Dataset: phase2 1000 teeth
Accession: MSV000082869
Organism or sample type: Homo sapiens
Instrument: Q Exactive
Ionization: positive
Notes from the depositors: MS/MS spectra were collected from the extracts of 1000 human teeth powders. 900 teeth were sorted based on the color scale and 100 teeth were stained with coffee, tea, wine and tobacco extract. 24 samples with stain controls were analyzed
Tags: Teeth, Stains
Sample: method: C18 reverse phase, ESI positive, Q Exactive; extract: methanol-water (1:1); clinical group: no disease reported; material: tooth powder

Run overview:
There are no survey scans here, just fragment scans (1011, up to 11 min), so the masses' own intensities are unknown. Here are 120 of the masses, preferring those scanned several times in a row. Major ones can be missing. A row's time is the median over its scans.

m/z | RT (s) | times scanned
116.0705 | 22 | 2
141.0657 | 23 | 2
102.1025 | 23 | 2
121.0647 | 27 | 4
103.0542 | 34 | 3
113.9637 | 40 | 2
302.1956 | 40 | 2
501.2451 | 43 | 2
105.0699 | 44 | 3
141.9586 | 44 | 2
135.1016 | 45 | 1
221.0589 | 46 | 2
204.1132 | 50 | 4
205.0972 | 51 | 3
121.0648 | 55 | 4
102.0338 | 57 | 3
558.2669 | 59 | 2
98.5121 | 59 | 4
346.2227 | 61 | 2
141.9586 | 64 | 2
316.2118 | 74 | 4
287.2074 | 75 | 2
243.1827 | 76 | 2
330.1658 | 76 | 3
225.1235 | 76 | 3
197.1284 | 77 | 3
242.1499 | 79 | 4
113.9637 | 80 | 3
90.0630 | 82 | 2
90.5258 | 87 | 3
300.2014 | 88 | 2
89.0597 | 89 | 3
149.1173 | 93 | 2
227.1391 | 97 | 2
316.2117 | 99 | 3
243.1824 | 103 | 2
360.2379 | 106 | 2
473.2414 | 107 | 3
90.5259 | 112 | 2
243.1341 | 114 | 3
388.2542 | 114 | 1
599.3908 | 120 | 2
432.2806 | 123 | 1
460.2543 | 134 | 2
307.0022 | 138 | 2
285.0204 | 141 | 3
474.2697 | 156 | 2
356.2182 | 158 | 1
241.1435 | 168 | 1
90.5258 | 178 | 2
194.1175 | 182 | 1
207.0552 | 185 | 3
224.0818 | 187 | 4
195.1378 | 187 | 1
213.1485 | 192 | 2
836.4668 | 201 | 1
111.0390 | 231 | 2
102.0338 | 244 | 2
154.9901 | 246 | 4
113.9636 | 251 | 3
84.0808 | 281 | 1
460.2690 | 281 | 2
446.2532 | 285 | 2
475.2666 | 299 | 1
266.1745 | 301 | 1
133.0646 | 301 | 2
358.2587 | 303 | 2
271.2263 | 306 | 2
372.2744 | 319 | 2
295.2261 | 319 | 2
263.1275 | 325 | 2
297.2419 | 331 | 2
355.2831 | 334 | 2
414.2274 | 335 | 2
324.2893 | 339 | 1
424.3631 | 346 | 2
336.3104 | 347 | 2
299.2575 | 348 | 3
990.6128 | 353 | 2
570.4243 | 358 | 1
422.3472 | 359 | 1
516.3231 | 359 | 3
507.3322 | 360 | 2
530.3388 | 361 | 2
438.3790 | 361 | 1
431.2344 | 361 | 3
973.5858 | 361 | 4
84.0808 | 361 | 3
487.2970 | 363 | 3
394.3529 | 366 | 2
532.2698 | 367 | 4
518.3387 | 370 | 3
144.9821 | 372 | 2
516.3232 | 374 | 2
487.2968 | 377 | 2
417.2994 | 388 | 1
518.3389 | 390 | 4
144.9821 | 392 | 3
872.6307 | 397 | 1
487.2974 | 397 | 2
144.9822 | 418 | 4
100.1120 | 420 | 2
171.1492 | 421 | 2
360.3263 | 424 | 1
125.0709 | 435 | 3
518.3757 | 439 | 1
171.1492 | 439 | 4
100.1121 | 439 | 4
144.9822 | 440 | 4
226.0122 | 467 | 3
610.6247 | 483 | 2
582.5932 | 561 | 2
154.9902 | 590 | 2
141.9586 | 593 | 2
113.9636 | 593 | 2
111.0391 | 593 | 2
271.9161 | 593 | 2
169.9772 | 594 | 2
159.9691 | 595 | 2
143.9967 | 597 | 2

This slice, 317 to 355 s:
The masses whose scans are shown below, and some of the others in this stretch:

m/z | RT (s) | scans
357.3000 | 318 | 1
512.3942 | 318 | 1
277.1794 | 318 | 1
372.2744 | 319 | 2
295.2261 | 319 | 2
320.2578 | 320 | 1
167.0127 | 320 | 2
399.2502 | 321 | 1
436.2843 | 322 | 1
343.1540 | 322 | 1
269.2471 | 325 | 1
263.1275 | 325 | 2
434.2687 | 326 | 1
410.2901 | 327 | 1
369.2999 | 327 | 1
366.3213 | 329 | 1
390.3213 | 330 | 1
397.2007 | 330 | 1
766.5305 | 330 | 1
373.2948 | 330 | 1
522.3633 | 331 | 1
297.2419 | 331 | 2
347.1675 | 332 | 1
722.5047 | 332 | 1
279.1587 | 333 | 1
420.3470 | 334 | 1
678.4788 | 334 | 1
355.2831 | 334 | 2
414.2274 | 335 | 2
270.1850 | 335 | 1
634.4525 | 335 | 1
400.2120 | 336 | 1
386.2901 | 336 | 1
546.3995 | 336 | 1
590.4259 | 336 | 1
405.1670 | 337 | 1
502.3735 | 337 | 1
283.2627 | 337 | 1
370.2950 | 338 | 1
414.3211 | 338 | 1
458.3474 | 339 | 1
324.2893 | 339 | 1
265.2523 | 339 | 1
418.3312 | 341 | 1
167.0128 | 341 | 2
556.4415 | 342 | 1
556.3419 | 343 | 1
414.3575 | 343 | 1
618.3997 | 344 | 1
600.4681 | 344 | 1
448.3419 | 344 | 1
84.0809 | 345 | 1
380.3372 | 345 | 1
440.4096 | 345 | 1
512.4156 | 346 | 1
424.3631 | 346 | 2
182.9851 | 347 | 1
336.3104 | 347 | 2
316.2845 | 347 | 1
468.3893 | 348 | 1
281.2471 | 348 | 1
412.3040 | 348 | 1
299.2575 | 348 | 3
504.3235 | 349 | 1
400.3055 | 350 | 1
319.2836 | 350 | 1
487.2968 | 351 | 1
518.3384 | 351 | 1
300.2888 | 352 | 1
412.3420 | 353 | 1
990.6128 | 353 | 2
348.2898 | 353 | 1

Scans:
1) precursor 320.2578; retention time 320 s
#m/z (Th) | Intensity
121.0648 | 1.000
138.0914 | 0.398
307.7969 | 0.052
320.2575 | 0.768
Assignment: Tentatively N-[2-(4-hydroxyphenyl)ethyl]dodecanamide, CCCCCCCCCCCC(=O)NCCc1ccc(O)cc1 or a related isomer (C20H33NO2, [M+H]+). (p = 0.64).
Chance of each structure for C20H33NO2 [M+H]+: N-[2-(4-hydroxyphenyl)ethyl]dodecanamide, CCCCCCCCCCCC(=O)NCCc1ccc(O)cc1 28%; N-[(3-methoxyphenyl)methyl]dodecanamide, CCCCCCCCCCCC(=O)NCc1cccc(OC)c1 9%; CCC(C)CCCCCCCC(=O)NCc1cccc(OC)c1 (in silico) 3%; something else 60%
Peak assignments: m/z 320.2575 precursor; m/z 138.0914 C8H12NO+; m/z 121.0648 C8H9O+

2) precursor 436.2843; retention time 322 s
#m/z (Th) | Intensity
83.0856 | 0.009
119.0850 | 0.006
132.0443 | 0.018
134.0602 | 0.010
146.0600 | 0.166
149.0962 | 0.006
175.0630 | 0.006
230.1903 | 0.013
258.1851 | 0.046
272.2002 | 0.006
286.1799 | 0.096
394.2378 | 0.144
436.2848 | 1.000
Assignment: Composition C28H38NO3+; not identified further. (p = 0.99).
Peak assignments: m/z 436.2848 precursor; m/z 394.2378 C25H32NO3+ loss of C3H6; m/z 286.1799 C18H24NO2+; m/z 258.1851 C17H24NO+; m/z 230.1903 C16H24N+; m/z 146.0600 C9H8NO+; m/z 134.0602 C8H8NO+; m/z 132.0443 C8H6NO+; m/z 83.0856 C6H11+

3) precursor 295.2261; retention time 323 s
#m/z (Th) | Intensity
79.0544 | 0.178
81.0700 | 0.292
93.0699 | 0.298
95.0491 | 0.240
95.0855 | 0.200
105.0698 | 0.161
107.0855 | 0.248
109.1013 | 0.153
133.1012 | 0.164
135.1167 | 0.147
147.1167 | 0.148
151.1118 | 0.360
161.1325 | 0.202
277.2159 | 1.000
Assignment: Tentatively the lipid FA 18:3;O (C18H30O3, [M+H]+). (p = 0.55).
Peak assignments: m/z 277.2159 C18H29O2+ loss of H2O; m/z 161.1325 C12H17+; m/z 151.1118 C10H15O+; m/z 147.1167 C11H15+; m/z 135.1167 C10H15+; m/z 133.1012 C10H13+; m/z 109.1013 C8H13+; m/z 107.0855 C8H11+; m/z 105.0698 C8H9+; m/z 95.0855 C7H11+; m/z 95.0491 C6H7O+; m/z 93.0699 C7H9+; m/z 81.0700 C6H9+; m/z 79.0544 C6H7+

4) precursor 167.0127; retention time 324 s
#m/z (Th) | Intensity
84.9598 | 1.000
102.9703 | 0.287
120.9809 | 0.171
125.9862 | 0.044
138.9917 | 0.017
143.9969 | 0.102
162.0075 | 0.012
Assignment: Reads as inorganic or metal-containing ion. (p = 0.80)

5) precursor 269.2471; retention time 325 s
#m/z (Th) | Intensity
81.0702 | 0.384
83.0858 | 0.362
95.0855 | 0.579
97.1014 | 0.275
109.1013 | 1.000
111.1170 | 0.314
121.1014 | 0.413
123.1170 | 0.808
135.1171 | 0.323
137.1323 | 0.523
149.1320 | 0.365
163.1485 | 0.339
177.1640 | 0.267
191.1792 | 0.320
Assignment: Ion C17H33O2+, likely [M+H]+ of C17H32O2; structure open. (p = 0.83).
Peak assignments: m/z 191.1792 C14H23+; m/z 137.1323 C10H17+; m/z 135.1171 C10H15+; m/z 123.1170 C9H15+; m/z 121.1014 C9H13+; m/z 111.1170 C8H15+; m/z 109.1013 C8H13+; m/z 97.1014 C7H13+; m/z 95.0855 C7H11+; m/z 83.0858 C6H11+; m/z 81.0702 C6H9+

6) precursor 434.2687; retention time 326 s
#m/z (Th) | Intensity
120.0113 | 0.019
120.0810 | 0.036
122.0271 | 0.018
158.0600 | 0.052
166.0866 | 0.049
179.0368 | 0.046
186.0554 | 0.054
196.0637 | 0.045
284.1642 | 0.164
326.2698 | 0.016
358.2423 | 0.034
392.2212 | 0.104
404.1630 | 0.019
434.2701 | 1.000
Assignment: Ion formula probably C28H36NO3+. (p = 0.74).
Peak assignments: m/z 434.2701 precursor; m/z 392.2212 C25H30NO3+ loss of C3H6; m/z 284.1642 C18H22NO2+; m/z 186.0554 C11H8NO2+; m/z 166.0866 C9H12NO2+; m/z 158.0600 C10H8NO+; m/z 120.0810 C8H10N+

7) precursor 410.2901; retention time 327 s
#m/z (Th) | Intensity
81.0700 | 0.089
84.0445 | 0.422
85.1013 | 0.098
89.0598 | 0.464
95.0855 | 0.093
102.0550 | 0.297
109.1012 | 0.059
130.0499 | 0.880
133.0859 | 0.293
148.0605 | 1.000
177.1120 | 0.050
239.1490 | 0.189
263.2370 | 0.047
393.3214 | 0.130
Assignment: Ion C23H40NO5+, likely [M+H]+ of C23H39NO5; structure open. (p = 0.98). Likely class: Carboxylic acids and derivatives.
Peak assignments: m/z 263.2370 C18H31O+; m/z 148.0605 C5H10NO4+; m/z 130.0499 C5H8NO3+; m/z 109.1012 C8H13+; m/z 102.0550 C4H8NO2+; m/z 95.0855 C7H11+; m/z 85.1013 C6H13+; m/z 84.0445 C4H6NO+; m/z 81.0700 C6H9+

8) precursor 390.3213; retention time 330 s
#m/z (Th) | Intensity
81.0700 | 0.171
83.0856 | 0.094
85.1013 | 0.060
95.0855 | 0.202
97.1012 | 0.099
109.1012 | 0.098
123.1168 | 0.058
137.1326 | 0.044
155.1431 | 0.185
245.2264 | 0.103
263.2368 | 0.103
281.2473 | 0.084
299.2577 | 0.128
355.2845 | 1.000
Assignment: Probably MG 18:1;O, C21H40O5, as [M+NH4]+. (p = 0.74).
Peak assignments: m/z 355.2845 C21H39O4+ loss of H2O + NH3; m/z 299.2577 C18H35O3+ loss of C3H9NO2; m/z 281.2473 C18H33O2+; m/z 263.2368 C18H31O+; m/z 245.2264 C18H29+; m/z 155.1431 C10H19O+; m/z 137.1326 C10H17+; m/z 123.1168 C9H15+; m/z 109.1012 C8H13+; m/z 97.1012 C7H13+; m/z 95.0855 C7H11+; m/z 85.1013 C6H13+; m/z 83.0856 C6H11+; m/z 81.0700 C6H9+

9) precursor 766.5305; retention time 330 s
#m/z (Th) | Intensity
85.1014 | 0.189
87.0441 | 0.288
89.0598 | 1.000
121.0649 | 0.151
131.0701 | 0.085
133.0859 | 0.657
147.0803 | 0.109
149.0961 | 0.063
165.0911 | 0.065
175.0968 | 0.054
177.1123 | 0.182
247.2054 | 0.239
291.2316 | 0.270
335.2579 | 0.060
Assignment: Tentatively CCCCCCCCCc1ccc(OCCOCCOCCOCCOCCOCCOCCOCCOCCOCCOCCOCCO)cc1 or a related isomer (C39H72O13, [M+NH4]+). (p = 0.52).
Chance of each structure for C39H72O13 [M+NH4]+: CCCCCCCCCc1ccc(OCCOCCOCCOCCOCCOCCOCCOCCOCCOCCOCCOCCO)cc1 33%; CCCCCCC(C)(C)c1ccc(OCCOCCOCCOCCOCCOCCOCCOCCOCCOCCOCCOCCO)cc1 4%; something else 63%
Peak assignments: m/z 335.2579 C21H35O3+; m/z 291.2316 C19H31O2+; m/z 247.2054 C17H27O+; m/z 177.1123 C8H17O4+; m/z 175.0968 C8H15O4+; m/z 165.0911 C10H13O2+; m/z 149.0961 C10H13O+; m/z 147.0803 C10H11O+; m/z 133.0859 C6H13O3+; m/z 131.0701 C6H11O3+; m/z 121.0649 C8H9O+; m/z 89.0598 C4H9O2+; m/z 87.0441 C4H7O2+; m/z 85.1014 C6H13+

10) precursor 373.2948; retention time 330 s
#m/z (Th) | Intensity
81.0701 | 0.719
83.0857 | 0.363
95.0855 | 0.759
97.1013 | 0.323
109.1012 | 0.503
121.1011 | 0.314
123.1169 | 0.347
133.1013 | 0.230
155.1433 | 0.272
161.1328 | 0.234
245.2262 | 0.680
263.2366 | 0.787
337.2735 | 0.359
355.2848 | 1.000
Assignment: Elutes with scan 8, and the two masses fit one molecule, C21H40O5, as [M+NH4]+ there and [M+H]+ here. Tentatively the lipid MG 18:1;O (C21H40O5, [M+H]+). (p = 0.69).
Peak assignments: m/z 355.2848 C21H39O4+ loss of H2O; m/z 337.2735 C21H37O3+ loss of 2 H2O; m/z 263.2366 C18H31O+; m/z 245.2262 C18H29+; m/z 161.1328 C12H17+; m/z 155.1433 C10H19O+; m/z 133.1013 C10H13+; m/z 123.1169 C9H15+; m/z 121.1011 C9H13+; m/z 109.1012 C8H13+; m/z 97.1013 C7H13+; m/z 95.0855 C7H11+; m/z 83.0857 C6H11+; m/z 81.0701 C6H9+

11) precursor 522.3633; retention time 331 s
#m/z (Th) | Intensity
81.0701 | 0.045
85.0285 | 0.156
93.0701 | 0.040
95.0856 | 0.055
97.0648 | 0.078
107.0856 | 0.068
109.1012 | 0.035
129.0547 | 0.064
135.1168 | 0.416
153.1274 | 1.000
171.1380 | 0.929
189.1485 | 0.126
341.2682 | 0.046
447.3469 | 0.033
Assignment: Likely Rha-C10-C10, CCCCCCCC(CC(=O)O)OC(=O)CC(CCCCCCC)OC1OC(C)C(O)C(O)C1O or a close isomer (C26H48O9, [M+NH4]+). (p = 0.76). Likely class: Fatty Acyls.
Peak assignments: m/z 341.2682 C20H37O4+; m/z 189.1485 C10H21O3+; m/z 171.1380 C10H19O2+; m/z 153.1274 C10H17O+; m/z 135.1168 C10H15+; m/z 129.0547 C6H9O3+; m/z 107.0856 C8H11+; m/z 97.0648 C6H9O+; m/z 95.0856 C7H11+; m/z 85.0285 C4H5O2+; m/z 81.0701 C6H9+

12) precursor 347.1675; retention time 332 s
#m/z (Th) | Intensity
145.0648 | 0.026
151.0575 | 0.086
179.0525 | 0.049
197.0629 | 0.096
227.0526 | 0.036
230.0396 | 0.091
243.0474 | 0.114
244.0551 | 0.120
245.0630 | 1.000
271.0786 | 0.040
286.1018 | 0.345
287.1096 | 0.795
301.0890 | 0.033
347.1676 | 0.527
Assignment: Formula candidates: C20H27O3S+, score 0.46. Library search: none.

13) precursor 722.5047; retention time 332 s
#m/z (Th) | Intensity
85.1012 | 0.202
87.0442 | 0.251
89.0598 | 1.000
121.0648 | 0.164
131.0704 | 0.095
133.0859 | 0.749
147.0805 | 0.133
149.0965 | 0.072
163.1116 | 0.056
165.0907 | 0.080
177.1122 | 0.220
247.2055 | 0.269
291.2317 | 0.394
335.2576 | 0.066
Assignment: Tentatively CCCCCCCCCc1ccc(OCCOCCOCCOCCOCCOCCOCCOCCOCCOCCOCCO)cc1 or a related isomer (C37H68O12, [M+NH4]+). (p = 0.52). Likely class: Phenol ethers.
Chance of each structure for C37H68O12 [M+NH4]+: CCCCCCCCCc1ccc(OCCOCCOCCOCCOCCOCCOCCOCCOCCOCCOCCO)cc1 37%; CCCCCCC(C)(C)c1ccc(OCCOCCOCCOCCOCCOCCOCCOCCOCCOCCOCCO)cc1 11%; CCC(C)CCC(CC)c1ccc(OCCOCCOCCOCCOCCOCCOCCOCCOCCOCCOCCO)cc1 6%; something else 46%
Peak assignments: m/z 335.2576 C21H35O3+; m/z 291.2317 C19H31O2+; m/z 247.2055 C17H27O+; m/z 177.1122 C8H17O4+; m/z 165.0907 C10H13O2+; m/z 163.1116 C11H15O+; m/z 149.0965 C10H13O+; m/z 147.0805 C10H11O+; m/z 133.0859 C6H13O3+; m/z 131.0704 C6H11O3+; m/z 121.0648 C8H9O+; m/z 89.0598 C4H9O2+; m/z 87.0442 C4H7O2+; m/z 85.1012 C6H13+

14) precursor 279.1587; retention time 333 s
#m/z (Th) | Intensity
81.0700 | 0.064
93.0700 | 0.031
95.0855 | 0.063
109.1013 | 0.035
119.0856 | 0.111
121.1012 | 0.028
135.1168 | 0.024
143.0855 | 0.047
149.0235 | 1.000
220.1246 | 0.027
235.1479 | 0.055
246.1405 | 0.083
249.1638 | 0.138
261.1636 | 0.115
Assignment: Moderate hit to Dibutyl phthalate, CCCCOC(=O)c1ccccc1C(=O)OCCCC; C16H22O4 as [M+H]+. The formula is firmer than the structure. Class: Benzene and substituted derivatives.
Peak assignments: m/z 149.0235 C8H5O3+; m/z 135.1168 C10H15+; m/z 121.1012 C9H13+; m/z 119.0856 C9H11+; m/z 109.1013 C8H13+; m/z 95.0855 C7H11+; m/z 93.0700 C7H9+; m/z 81.0700 C6H9+

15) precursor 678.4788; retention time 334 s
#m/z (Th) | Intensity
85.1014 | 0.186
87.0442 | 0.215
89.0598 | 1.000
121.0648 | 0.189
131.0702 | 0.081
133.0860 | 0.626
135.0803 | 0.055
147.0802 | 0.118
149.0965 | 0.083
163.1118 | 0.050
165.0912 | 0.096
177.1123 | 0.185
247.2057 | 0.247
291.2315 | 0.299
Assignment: Tentatively CCCCCCCCCc1ccc(OCCOCCOCCOCCOCCOCCOCCOCCOCCOCCO)cc1 or a related isomer (C35H64O11, [M+NH4]+). (p = 0.52). Likely class: Phenol ethers.
Chance of each structure for C35H64O11 [M+NH4]+: CCCCCCCCCc1ccc(OCCOCCOCCOCCOCCOCCOCCOCCOCCOCCO)cc1 18%; CCCCCCC(C)(C)c1ccc(OCCOCCOCCOCCOCCOCCOCCOCCOCCOCCO)cc1 14%; CC(C)CC(C)CC(C)c1ccc(OCCOCCOCCOCCOCCOCCOCCOCCOCCOCCO)cc1 6%; something else 62%
Peak assignments: m/z 291.2315 C19H31O2+; m/z 247.2057 C17H27O+; m/z 177.1123 C8H17O4+; m/z 165.0912 C10H13O2+; m/z 163.1118 C11H15O+; m/z 149.0965 C10H13O+; m/z 147.0802 C10H11O+; m/z 135.0803 C9H11O+; m/z 133.0860 C6H13O3+; m/z 131.0702 C6H11O3+; m/z 121.0648 C8H9O+; m/z 89.0598 C4H9O2+; m/z 87.0442 C4H7O2+; m/z 85.1014 C6H13+

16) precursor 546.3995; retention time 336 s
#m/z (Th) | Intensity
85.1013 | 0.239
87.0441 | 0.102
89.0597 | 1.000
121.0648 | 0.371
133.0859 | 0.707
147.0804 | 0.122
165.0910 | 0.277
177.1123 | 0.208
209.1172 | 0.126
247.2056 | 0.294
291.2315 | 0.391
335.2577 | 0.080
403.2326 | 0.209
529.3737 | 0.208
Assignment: Tentatively CCCCCCCCCc1ccc(OCCOCCOCCOCCOCCOCCOCCO)cc1 or a related isomer (C29H52O8, [M+NH4]+). (p = 0.52). Likely class: Benzene and substituted derivatives.
Chance of each structure for C29H52O8 [M+NH4]+: CCCCCCCCCc1ccc(OCCOCCOCCOCCOCCOCCOCCO)cc1 22%; CCCCCCC(C)(C)c1ccc(OCCOCCOCCOCCOCCOCCOCCO)cc1 18%; something else 60%
Peak assignments: m/z 529.3737 C29H53O8+ loss of NH3; m/z 403.2326 C20H35O8+; m/z 291.2315 C19H31O2+; m/z 247.2056 C17H27O+; m/z 209.1172 C12H17O3+; m/z 165.0910 C10H13O2+; m/z 147.0804 C10H11O+; m/z 121.0648 C8H9O+; m/z 87.0441 C4H7O2+; m/z 85.1013 C6H13+

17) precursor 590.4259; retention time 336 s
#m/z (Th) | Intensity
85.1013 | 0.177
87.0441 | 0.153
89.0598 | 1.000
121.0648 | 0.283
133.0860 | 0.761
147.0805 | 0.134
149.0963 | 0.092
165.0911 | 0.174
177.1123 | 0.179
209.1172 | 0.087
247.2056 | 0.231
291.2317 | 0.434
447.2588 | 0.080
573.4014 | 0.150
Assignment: Tentatively CCCCCCCCCc1ccc(OCCOCCOCCOCCOCCOCCOCCOCCO)cc1 or a related isomer (C31H56O9, [M+NH4]+). (p = 0.52). Likely class: Phenol ethers.
Chance of each structure for C31H56O9 [M+NH4]+: CCCCCCCCCc1ccc(OCCOCCOCCOCCOCCOCCOCCOCCO)cc1 30%; CCCCCCC(C)(C)c1ccc(OCCOCCOCCOCCOCCOCCOCCOCCO)cc1 20%; something else 50%
Peak assignments: m/z 573.4014 C31H57O9+ loss of NH3; m/z 447.2588 C22H39O9+; m/z 291.2317 C19H31O2+; m/z 247.2056 C17H27O+; m/z 209.1172 C12H17O3+; m/z 165.0911 C10H13O2+; m/z 149.0963 C10H13O+; m/z 147.0805 C10H11O+; m/z 121.0648 C8H9O+; m/z 87.0441 C4H7O2+; m/z 85.1013 C6H13+

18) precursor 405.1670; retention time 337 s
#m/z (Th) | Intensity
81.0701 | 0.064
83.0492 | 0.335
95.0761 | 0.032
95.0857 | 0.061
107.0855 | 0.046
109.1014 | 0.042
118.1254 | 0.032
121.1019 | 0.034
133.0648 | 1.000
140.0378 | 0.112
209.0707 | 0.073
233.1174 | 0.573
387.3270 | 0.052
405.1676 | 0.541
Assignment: Ion formula probably C23H26NaO5+. A better scan would help confirm this. (p = 0.68).
Chance of each structure for C23H26O5 [M+Na]+: COc1ccc(C2CC(=O)c3c(OC)cc(OC)c(CC=C(C)C)c3O2)cc1 13%; something else 87%
Peak assignments: m/z 405.1676 precursor; m/z 233.1174 C14H17O3+; m/z 133.0648 C9H9O+; m/z 109.1014 C8H13+; m/z 107.0855 C8H11+; m/z 95.0857 C7H11+; m/z 83.0492 C5H7O+; m/z 81.0701 C6H9+

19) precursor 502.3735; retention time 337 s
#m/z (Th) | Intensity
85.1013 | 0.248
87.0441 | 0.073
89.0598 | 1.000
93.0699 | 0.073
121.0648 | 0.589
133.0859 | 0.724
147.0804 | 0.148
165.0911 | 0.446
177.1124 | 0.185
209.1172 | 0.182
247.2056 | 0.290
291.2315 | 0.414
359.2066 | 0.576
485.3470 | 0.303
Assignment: Ion C27H52NO7+, likely [M+NH4]+ of C27H48O7; structure open. (p = 1.00). Likely class: Benzene and substituted derivatives.
Chance of each structure for C27H48O7 [M+NH4]+: CCCCCCC(C)(C)c1ccc(OCCOCCOCCOCCOCCOCCO)cc1 21%; CCCCCCCCCc1ccc(OCCOCCOCCOCCOCCOCCO)cc1 14%; something else 65%
Peak assignments: m/z 485.3470 C27H49O7+ loss of NH3; m/z 359.2066 C18H31O7+; m/z 247.2056 C17H27O+; m/z 209.1172 C12H17O3+; m/z 165.0911 C10H13O2+; m/z 147.0804 C10H11O+; m/z 121.0648 C8H9O+; m/z 93.0699 C7H9+; m/z 87.0441 C4H7O2+; m/z 85.1013 C6H13+

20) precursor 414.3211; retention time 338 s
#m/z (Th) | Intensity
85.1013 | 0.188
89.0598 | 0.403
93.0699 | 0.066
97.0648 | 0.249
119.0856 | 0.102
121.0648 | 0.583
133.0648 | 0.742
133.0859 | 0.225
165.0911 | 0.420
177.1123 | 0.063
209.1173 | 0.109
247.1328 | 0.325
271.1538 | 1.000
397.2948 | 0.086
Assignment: Ion C23H44NO5+, likely [M+NH4]+ of C23H40O5; structure open. (p = 0.96).
Peak assignments: m/z 397.2948 C23H41O5+ loss of NH3; m/z 271.1538 C14H23O5+; m/z 209.1173 C12H17O3+; m/z 165.0911 C10H13O2+; m/z 133.0648 C9H9O+; m/z 121.0648 C8H9O+; m/z 119.0856 C9H11+; m/z 97.0648 C6H9O+; m/z 93.0699 C7H9+; m/z 85.1013 C6H13+

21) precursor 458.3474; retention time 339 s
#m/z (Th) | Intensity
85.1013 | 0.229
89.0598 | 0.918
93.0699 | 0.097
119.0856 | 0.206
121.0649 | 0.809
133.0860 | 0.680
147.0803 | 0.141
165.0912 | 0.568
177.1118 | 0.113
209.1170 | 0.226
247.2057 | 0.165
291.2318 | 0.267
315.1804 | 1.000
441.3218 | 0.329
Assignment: Ion C25H48NO6+, likely [M+NH4]+ of C25H44O6; structure open. (p = 1.00). Likely class: Benzene and substituted derivatives.
Chance of each structure for C25H44O6 [M+NH4]+: CCCCCCC(C)(C)c1ccc(OCCOCCOCCOCCOCCO)cc1 28%; CCCCCCCCCc1ccc(OCCOCCOCCOCCOCCO)cc1 14%; something else 58%
Peak assignments: m/z 441.3218 C25H45O6+ loss of NH3; m/z 315.1804 C16H27O6+; m/z 247.2057 C17H27O+; m/z 209.1170 C12H17O3+; m/z 165.0912 C10H13O2+; m/z 147.0803 C10H11O+; m/z 121.0649 C8H9O+; m/z 119.0856 C9H11+; m/z 93.0699 C7H9+; m/z 85.1013 C6H13+

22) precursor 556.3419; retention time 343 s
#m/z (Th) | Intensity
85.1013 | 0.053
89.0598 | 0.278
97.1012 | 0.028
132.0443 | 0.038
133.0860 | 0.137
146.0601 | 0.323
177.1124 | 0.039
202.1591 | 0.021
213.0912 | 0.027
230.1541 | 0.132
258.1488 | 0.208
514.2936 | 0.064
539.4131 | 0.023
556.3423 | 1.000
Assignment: Ion formula probably C29H51NO7P+. This spectrum alone may not be enough to confirm it. (p = 0.59).
Peak assignments: m/z 556.3423 precursor; m/z 514.2936 C26H45NO7P+ loss of C3H6; m/z 258.1488 C16H20NO2+; m/z 230.1541 C15H20NO+; m/z 213.0912 C14H13O2+; m/z 202.1591 C14H20N+; m/z 146.0601 C9H8NO+; m/z 132.0443 C8H6NO+; m/z 97.1012 C7H13+; m/z 85.1013 C6H13+

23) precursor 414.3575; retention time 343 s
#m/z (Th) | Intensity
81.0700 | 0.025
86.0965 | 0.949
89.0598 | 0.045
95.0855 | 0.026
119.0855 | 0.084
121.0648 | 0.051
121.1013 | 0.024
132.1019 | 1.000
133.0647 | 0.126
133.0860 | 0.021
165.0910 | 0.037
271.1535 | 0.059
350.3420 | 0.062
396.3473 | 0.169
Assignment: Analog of 3-hydroxyhexadecanoyl leucine (CCCCCCCCCCCCCC(O)CC(=O)NC(CC(C)C)C(=O)O); mass difference +28.0313, +C2H4. 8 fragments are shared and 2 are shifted. Ion C24H48NO4+, neutral C24H47NO4. Probably C2H4 more (chain two carbons longer, or two methyls); the site is not known. The scaffold is a hypothesis.
Peak assignments: m/z 396.3473 C24H46NO3+ loss of H2O; m/z 350.3420 C23H44NO+ loss of CH2O2 + H2O; m/z 132.1019 C6H14NO2+; m/z 121.1013 C9H13+; m/z 95.0855 C7H11+; m/z 86.0965 C5H12N+; m/z 81.0700 C6H9+

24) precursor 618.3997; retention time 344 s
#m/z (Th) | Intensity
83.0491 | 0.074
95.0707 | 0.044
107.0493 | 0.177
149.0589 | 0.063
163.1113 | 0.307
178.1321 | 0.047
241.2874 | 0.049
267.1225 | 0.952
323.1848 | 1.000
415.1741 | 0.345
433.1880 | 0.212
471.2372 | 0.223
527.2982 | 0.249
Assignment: Ion C35H56NO8+, likely [M+NH4]+ of C35H52O8; structure open. (p = 0.83).
Chance of each structure for C35H52O8 [M+NH4]+: CC(C)(C)c1cc(CCC(=O)OCC(CO)(CO)COC(=O)CCc2cc(C(C)(C)C)c(O)c(C(C)(C)C)c2)ccc1O (in silico) 16%; something else 84%
Peak assignments: m/z 323.1848 C18H27O5+; m/z 267.1225 C14H19O5+; m/z 163.1113 C11H15O+; m/z 149.0589 C9H9O2+; m/z 107.0493 C7H7O+; m/z 83.0491 C5H7O+

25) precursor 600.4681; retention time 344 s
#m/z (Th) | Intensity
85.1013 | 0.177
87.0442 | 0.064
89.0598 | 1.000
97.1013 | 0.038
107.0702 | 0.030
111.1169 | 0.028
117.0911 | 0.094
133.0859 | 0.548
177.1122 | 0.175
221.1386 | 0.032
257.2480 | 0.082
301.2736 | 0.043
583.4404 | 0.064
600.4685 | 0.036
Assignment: Tentatively CCCCCCCCCCOCC(C)OCC(C)OCCOCCOCCOCCOCCOCCOCCO or a related isomer (C30H62O10, [M+NH4]+). (p = 0.50). Likely class: Organooxygen compounds.
Peak assignments: m/z 600.4685 precursor; m/z 583.4404 C30H63O10+ loss of NH3; m/z 301.2736 C18H37O3+; m/z 257.2480 C16H33O2+; m/z 177.1122 C8H17O4+; m/z 133.0859 C6H13O3+; m/z 117.0911 C6H13O2+; m/z 89.0598 C4H9O2+; m/z 87.0442 C4H7O2+; m/z 85.1013 C6H13+

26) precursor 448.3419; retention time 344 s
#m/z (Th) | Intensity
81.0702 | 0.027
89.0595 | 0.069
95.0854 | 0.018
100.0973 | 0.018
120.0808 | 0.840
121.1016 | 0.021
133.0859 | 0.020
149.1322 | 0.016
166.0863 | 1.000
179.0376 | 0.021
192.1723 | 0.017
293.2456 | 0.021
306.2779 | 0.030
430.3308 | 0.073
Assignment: Composition C27H46NO4+; not identified further. (p = 1.00). Likely class: Carboxylic acids and derivatives.
Peak assignments: m/z 430.3308 C27H44NO3+ loss of H2O; m/z 166.0863 C9H12NO2+; m/z 120.0808 C8H10N+

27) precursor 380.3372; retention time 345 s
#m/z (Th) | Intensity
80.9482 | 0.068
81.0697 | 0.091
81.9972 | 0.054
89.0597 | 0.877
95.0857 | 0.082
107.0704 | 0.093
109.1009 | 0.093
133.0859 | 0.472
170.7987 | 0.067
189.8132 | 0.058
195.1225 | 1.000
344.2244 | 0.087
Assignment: Tentatively 3,6,9,12-Tetraoxatetracosan-1-ol, CCCCCCCCCCCCOCCOCCOCCOCCO or a related isomer (C20H42O5, [M+NH4]+). (p = 0.67). Likely class: Organooxygen compounds.
Peak assignments: m/z 195.1225 C8H19O5+; m/z 109.1009 C8H13+; m/z 107.0704 C4H11O3+; m/z 95.0857 C7H11+; m/z 81.0697 C6H9+

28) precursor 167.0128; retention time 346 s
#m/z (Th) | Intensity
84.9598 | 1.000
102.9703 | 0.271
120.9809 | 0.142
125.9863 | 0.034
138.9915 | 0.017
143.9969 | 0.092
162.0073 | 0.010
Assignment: Reads as inorganic or metal-containing ion. (p = 0.80)

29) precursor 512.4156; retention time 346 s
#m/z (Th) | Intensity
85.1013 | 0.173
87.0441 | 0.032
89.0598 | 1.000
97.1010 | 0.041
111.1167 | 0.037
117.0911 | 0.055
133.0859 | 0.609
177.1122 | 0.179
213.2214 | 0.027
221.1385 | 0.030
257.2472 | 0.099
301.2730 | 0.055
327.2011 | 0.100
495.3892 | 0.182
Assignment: Likely Dodecylheptaglycol, CCCCCCCCCCCCOCCOCCOCCOCCOCCOCCOCCO or a close isomer (C26H54O8, [M+NH4]+). (p = 0.70). Likely class: Organooxygen compounds.
Peak assignments: m/z 495.3892 C26H55O8+ loss of NH3; m/z 327.2011 C14H31O8+; m/z 257.2472 C16H33O2+; m/z 177.1122 C8H17O4+; m/z 133.0859 C6H13O3+; m/z 117.0911 C6H13O2+; m/z 97.1010 C7H13+; m/z 89.0598 C4H9O2+; m/z 85.1013 C6H13+

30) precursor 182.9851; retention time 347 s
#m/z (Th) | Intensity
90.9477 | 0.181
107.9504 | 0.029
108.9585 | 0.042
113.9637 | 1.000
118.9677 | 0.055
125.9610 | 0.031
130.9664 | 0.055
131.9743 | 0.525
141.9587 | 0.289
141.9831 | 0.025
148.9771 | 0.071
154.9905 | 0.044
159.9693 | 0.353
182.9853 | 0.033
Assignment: Reads as inorganic or metal-containing ion. (p = 0.80)

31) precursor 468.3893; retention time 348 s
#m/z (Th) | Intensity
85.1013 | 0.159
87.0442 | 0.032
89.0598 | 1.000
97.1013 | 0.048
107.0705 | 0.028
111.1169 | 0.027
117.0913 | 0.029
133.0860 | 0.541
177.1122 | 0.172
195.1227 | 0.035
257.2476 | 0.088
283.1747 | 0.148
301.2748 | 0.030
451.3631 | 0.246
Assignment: Ion C24H54NO7+, likely [M+NH4]+ of C24H50O7; structure open. (p = 0.82). Likely class: Organooxygen compounds.
Chance of each structure for C24H50O7 [M+NH4]+: Hexaethylene glycol monododecyl ether, CCCCCCCCCCCCOCCOCCOCCOCCOCCOCCO 38%; CCCCCCCCCCC(C)OCCOCCOCCOCCOCCOCCO (in silico) 5%; something else 57%
Peak assignments: m/z 451.3631 C24H51O7+ loss of NH3; m/z 283.1747 C12H27O7+; m/z 257.2476 C16H33O2+; m/z 97.1013 C7H13+; m/z 85.1013 C6H13+

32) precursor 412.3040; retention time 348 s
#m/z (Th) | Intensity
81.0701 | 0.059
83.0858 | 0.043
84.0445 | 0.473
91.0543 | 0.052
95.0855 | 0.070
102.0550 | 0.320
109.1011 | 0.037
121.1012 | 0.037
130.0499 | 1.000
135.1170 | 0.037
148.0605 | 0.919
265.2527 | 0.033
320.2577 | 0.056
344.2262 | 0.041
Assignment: Tentatively the lipid FA 18:1 amide of glutamic acid (C23H41NO5, [M+H]+). (p = 0.52).
Peak assignments: m/z 320.2577 C20H34NO2+ loss of C3H8O3; m/z 148.0605 C5H10NO4+; m/z 130.0499 C5H8NO3+; m/z 102.0550 C4H8NO2+; m/z 95.0855 C7H11+; m/z 91.0543 C7H7+; m/z 84.0445 C4H6NO+; m/z 83.0858 C6H11+; m/z 81.0701 C6H9+

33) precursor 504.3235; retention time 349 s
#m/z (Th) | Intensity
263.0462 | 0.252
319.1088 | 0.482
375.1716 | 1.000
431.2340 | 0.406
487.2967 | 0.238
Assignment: [M+NH4]+ of C29H43O4P; best candidate, uncertain: CC(C)(C)c1cc2c(c(C(C)(C)C)c1)OP(=O)(O)Oc1c(cc(C(C)(C)C)cc1C(C)(C)C)C2. (p = 0.63).
Chance of each structure for C29H43O4P [M+NH4]+: CC(C)(C)c1cc2c(c(C(C)(C)C)c1)OP(=O)(O)Oc1c(cc(C(C)(C)C)cc1C(C)(C)C)C2 63%; something else 37%
Peak assignments: m/z 487.2967 C29H44O4P+ loss of NH3; m/z 431.2340 C25H36O4P+ loss of C4H11N; m/z 375.1716 C21H28O4P+; m/z 319.1088 C17H20O4P+; m/z 263.0462 C13H12O4P+

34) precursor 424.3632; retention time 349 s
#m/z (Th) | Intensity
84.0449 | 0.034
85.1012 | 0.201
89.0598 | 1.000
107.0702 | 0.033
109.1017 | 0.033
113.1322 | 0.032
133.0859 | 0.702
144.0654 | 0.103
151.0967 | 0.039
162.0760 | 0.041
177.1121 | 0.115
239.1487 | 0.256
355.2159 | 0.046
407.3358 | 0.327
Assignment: Likely Laureth-5, CCCCCCCCCCCCOCCOCCOCCOCCOCCO or a close isomer (C22H46O6, [M+NH4]+). (p = 0.80). Likely class: Organooxygen compounds.
Peak assignments: m/z 407.3358 C22H47O6+ loss of NH3; m/z 239.1487 C10H23O6+; m/z 162.0760 C6H12NO4+; m/z 85.1012 C6H13+

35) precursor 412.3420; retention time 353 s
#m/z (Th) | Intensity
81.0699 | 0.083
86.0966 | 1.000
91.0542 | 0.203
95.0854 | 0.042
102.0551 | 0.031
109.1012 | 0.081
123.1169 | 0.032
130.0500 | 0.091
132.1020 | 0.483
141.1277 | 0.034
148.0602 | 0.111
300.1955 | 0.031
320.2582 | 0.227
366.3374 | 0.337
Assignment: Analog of 3-hydroxyhexadecanoyl leucine (CCCCCCCCCCCCCC(O)CC(=O)NC(CC(C)C)C(=O)O); mass difference +26.0157, +C2H2. 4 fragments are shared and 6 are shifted. Likely C24H45NO4, observed as [M+H]+. Treat the relationship as a lead only.
Peak assignments: m/z 366.3374 C23H44NO2+ loss of CH2O2; m/z 132.1020 C6H14NO2+; m/z 123.1169 C9H15+; m/z 109.1012 C8H13+; m/z 95.0854 C7H11+; m/z 86.0966 C5H12N+; m/z 81.0699 C6H9+

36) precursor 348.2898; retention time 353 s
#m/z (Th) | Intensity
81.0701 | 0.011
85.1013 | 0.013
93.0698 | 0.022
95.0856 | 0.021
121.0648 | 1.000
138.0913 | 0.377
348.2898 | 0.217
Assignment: C22H37NO2, [M+H]+, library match (level 2). SMILES CCCCCCCCCCCCCC(=O)NCCc1ccc(O)cc1 Branching and double-bond position are not determined by this spectrum.
Peak assignments: m/z 348.2898 precursor; m/z 138.0913 C8H12NO+; m/z 121.0648 C8H9O+; m/z 95.0856 C7H11+; m/z 93.0698 C7H9+; m/z 85.1013 C6H13+; m/z 81.0701 C6H9+

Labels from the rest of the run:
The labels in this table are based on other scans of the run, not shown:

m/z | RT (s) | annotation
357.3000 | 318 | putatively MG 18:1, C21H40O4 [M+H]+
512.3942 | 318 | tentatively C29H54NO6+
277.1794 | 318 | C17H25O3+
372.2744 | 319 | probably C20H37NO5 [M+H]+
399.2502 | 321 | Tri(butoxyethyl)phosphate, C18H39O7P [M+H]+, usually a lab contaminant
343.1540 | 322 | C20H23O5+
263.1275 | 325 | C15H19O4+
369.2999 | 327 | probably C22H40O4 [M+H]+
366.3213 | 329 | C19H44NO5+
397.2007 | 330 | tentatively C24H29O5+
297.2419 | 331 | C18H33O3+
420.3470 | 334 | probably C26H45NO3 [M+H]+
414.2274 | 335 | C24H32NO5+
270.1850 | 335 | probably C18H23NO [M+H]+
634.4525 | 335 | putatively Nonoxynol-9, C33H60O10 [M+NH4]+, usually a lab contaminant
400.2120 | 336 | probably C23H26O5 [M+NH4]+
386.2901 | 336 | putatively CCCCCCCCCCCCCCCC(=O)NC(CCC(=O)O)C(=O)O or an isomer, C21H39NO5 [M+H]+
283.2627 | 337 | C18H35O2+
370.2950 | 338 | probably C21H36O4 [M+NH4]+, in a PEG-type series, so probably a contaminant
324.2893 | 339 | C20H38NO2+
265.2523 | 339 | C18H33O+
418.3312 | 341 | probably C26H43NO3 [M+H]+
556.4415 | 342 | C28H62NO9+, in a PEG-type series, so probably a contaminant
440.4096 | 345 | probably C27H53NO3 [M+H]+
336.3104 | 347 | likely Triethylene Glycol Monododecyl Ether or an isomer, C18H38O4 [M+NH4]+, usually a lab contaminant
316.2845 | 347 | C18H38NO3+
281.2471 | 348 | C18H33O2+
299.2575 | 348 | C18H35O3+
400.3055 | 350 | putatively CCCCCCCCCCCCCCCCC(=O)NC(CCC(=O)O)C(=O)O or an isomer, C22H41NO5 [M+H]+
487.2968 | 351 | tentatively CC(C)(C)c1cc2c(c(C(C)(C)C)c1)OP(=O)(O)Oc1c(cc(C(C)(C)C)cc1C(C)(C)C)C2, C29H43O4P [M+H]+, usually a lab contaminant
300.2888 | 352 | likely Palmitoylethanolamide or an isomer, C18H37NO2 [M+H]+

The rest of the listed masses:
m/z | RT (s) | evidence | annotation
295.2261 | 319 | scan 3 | tentatively FA 18:3;O, C18H30O3 [M+H]+
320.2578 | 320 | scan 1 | tentatively N-[2-(4-hydroxyphenyl)ethyl]dodecanamide or an isomer, C20H33NO2 [M+H]+
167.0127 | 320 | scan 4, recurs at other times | probably an inorganic or metal-containing ion (perhaps background, or a peak's tail)
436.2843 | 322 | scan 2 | C28H38NO3+
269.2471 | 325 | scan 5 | probably C17H32O2 [M+H]+
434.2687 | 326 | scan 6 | tentatively C28H36NO3+
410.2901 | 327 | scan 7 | probably C23H39NO5 [M+H]+
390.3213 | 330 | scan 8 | likely MG 18:1;O, C21H40O5 [M+NH4]+
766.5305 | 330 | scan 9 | tentatively CCCCCCCCCc1ccc(OCCOCCOCCOCCOCCOCCOCCOCCOCCOCCOCCOCCO)cc1 or an isomer, C39H72O13 [M+NH4]+, usually a lab contaminant
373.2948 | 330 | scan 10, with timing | probably [M+H]+ of the molecule that gives 390.3213 (likely MG 18:1;O)
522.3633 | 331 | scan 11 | likely Rha-C10-C10 or an isomer, C26H48O9 [M+NH4]+
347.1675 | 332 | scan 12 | unknown
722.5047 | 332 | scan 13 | tentatively CCCCCCCCCc1ccc(OCCOCCOCCOCCOCCOCCOCCOCCOCCOCCOCCO)cc1 or an isomer, C37H68O12 [M+NH4]+, usually a lab contaminant
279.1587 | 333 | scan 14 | tentatively Dibutyl phthalate or an isomer, C16H22O4 [M+H]+, usually a lab contaminant
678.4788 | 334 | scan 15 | tentatively CCCCCCCCCc1ccc(OCCOCCOCCOCCOCCOCCOCCOCCOCCOCCO)cc1 or an isomer, C35H64O11 [M+NH4]+, usually a lab contaminant
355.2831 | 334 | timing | probably [M+H-H2O]+ of the molecule that gives 390.3213 (likely MG 18:1;O)
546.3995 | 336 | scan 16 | tentatively CCCCCCCCCc1ccc(OCCOCCOCCOCCOCCOCCOCCO)cc1 or an isomer, C29H52O8 [M+NH4]+, usually a lab contaminant
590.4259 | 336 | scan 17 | tentatively CCCCCCCCCc1ccc(OCCOCCOCCOCCOCCOCCOCCOCCO)cc1 or an isomer, C31H56O9 [M+NH4]+, usually a lab contaminant
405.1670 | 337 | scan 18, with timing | probably [M+Na]+ of the molecule that gives 400.2120 (C23H26O5)
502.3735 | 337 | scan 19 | probably C27H48O7 [M+NH4]+, in a PEG-type series, so probably a contaminant
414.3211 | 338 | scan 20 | probably C23H40O5 [M+NH4]+, in a PEG-type series, so probably a contaminant
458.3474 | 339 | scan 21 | probably C25H44O6 [M+NH4]+, in a PEG-type series, so probably a contaminant
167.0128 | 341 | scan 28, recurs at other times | probably an inorganic or metal-containing ion (perhaps background, or a peak's tail)
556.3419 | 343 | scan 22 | tentatively C29H51NO7P+
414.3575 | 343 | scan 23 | C24H48NO4+
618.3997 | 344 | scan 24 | probably C35H52O8 [M+NH4]+
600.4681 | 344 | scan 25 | tentatively CCCCCCCCCCOCC(C)OCC(C)OCCOCCOCCOCCOCCOCCOCCO or an isomer, C30H62O10 [M+NH4]+, usually a lab contaminant
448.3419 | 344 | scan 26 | C27H46NO4+
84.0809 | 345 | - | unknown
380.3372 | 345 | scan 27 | tentatively 3,6,9,12-Tetraoxatetracosan-1-ol or an isomer, C20H42O5 [M+NH4]+, usually a lab contaminant
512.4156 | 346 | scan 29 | likely Dodecylheptaglycol or an isomer, C26H54O8 [M+NH4]+, usually a lab contaminant
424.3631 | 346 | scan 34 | likely Laureth-5 or an isomer, C22H46O6 [M+NH4]+, usually a lab contaminant
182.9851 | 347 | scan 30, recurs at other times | probably an inorganic or metal-containing ion (perhaps background, or a peak's tail)
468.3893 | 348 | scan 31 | probably C24H50O7 [M+NH4]+, in a PEG-type series, so probably a contaminant
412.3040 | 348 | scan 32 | tentatively FA 18:1 amide of glutamic acid, C23H41NO5 [M+H]+
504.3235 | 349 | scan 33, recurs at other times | tentatively CC(C)(C)c1cc2c(c(C(C)(C)C)c1)OP(=O)(O)Oc1c(cc(C(C)(C)C)cc1C(C)(C)C)C2, C29H43O4P [M+NH4]+, usually a lab contaminant (perhaps background, or a peak's tail)
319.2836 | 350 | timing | probably [M+H]+ of the molecule that gives 336.3104 (likely Triethylene Glycol Monododecyl Ether or an isomer), usually a lab contaminant
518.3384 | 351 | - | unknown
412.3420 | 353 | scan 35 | probably C24H45NO4 [M+H]+
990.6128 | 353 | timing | probably [2M+NH4]+ of the molecule that gives 487.2968 (C29H43O4P), usually a lab contaminant
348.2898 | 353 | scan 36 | putatively CCCCCCCCCCCCCC(=O)NCCc1ccc(O)cc1 or an isomer, C22H37NO2 [M+H]+

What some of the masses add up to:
- At 330 s, 3 masses probably come from one molecule, likely MG 18:1;O (C21H40O5): 390.3213 [M+NH4]+, 373.2948 [M+H]+ and 355.2831 [M+H-H2O]+.
- At 336 s, 2 masses probably come from one molecule, C23H26O5: 400.2120 [M+NH4]+ and 405.1670 [M+Na]+.
- At 347 s, 2 masses probably come from one molecule, likely Triethylene Glycol Monododecyl Ether or an isomer (C18H38O4), usually a lab contaminant: 336.3104 [M+NH4]+ and 319.2836 [M+H]+.
- At 351 s, 2 masses probably come from one molecule, tentatively CC(C)(C)c1cc2c(c(C(C)(C)C)c1)OP(=O)(O)Oc1c(cc(C(C)(C)C)cc1C(C)(C)C)C2 (C29H43O4P), usually a lab contaminant: 487.2968 [M+H]+ and 990.6128 [2M+NH4]+.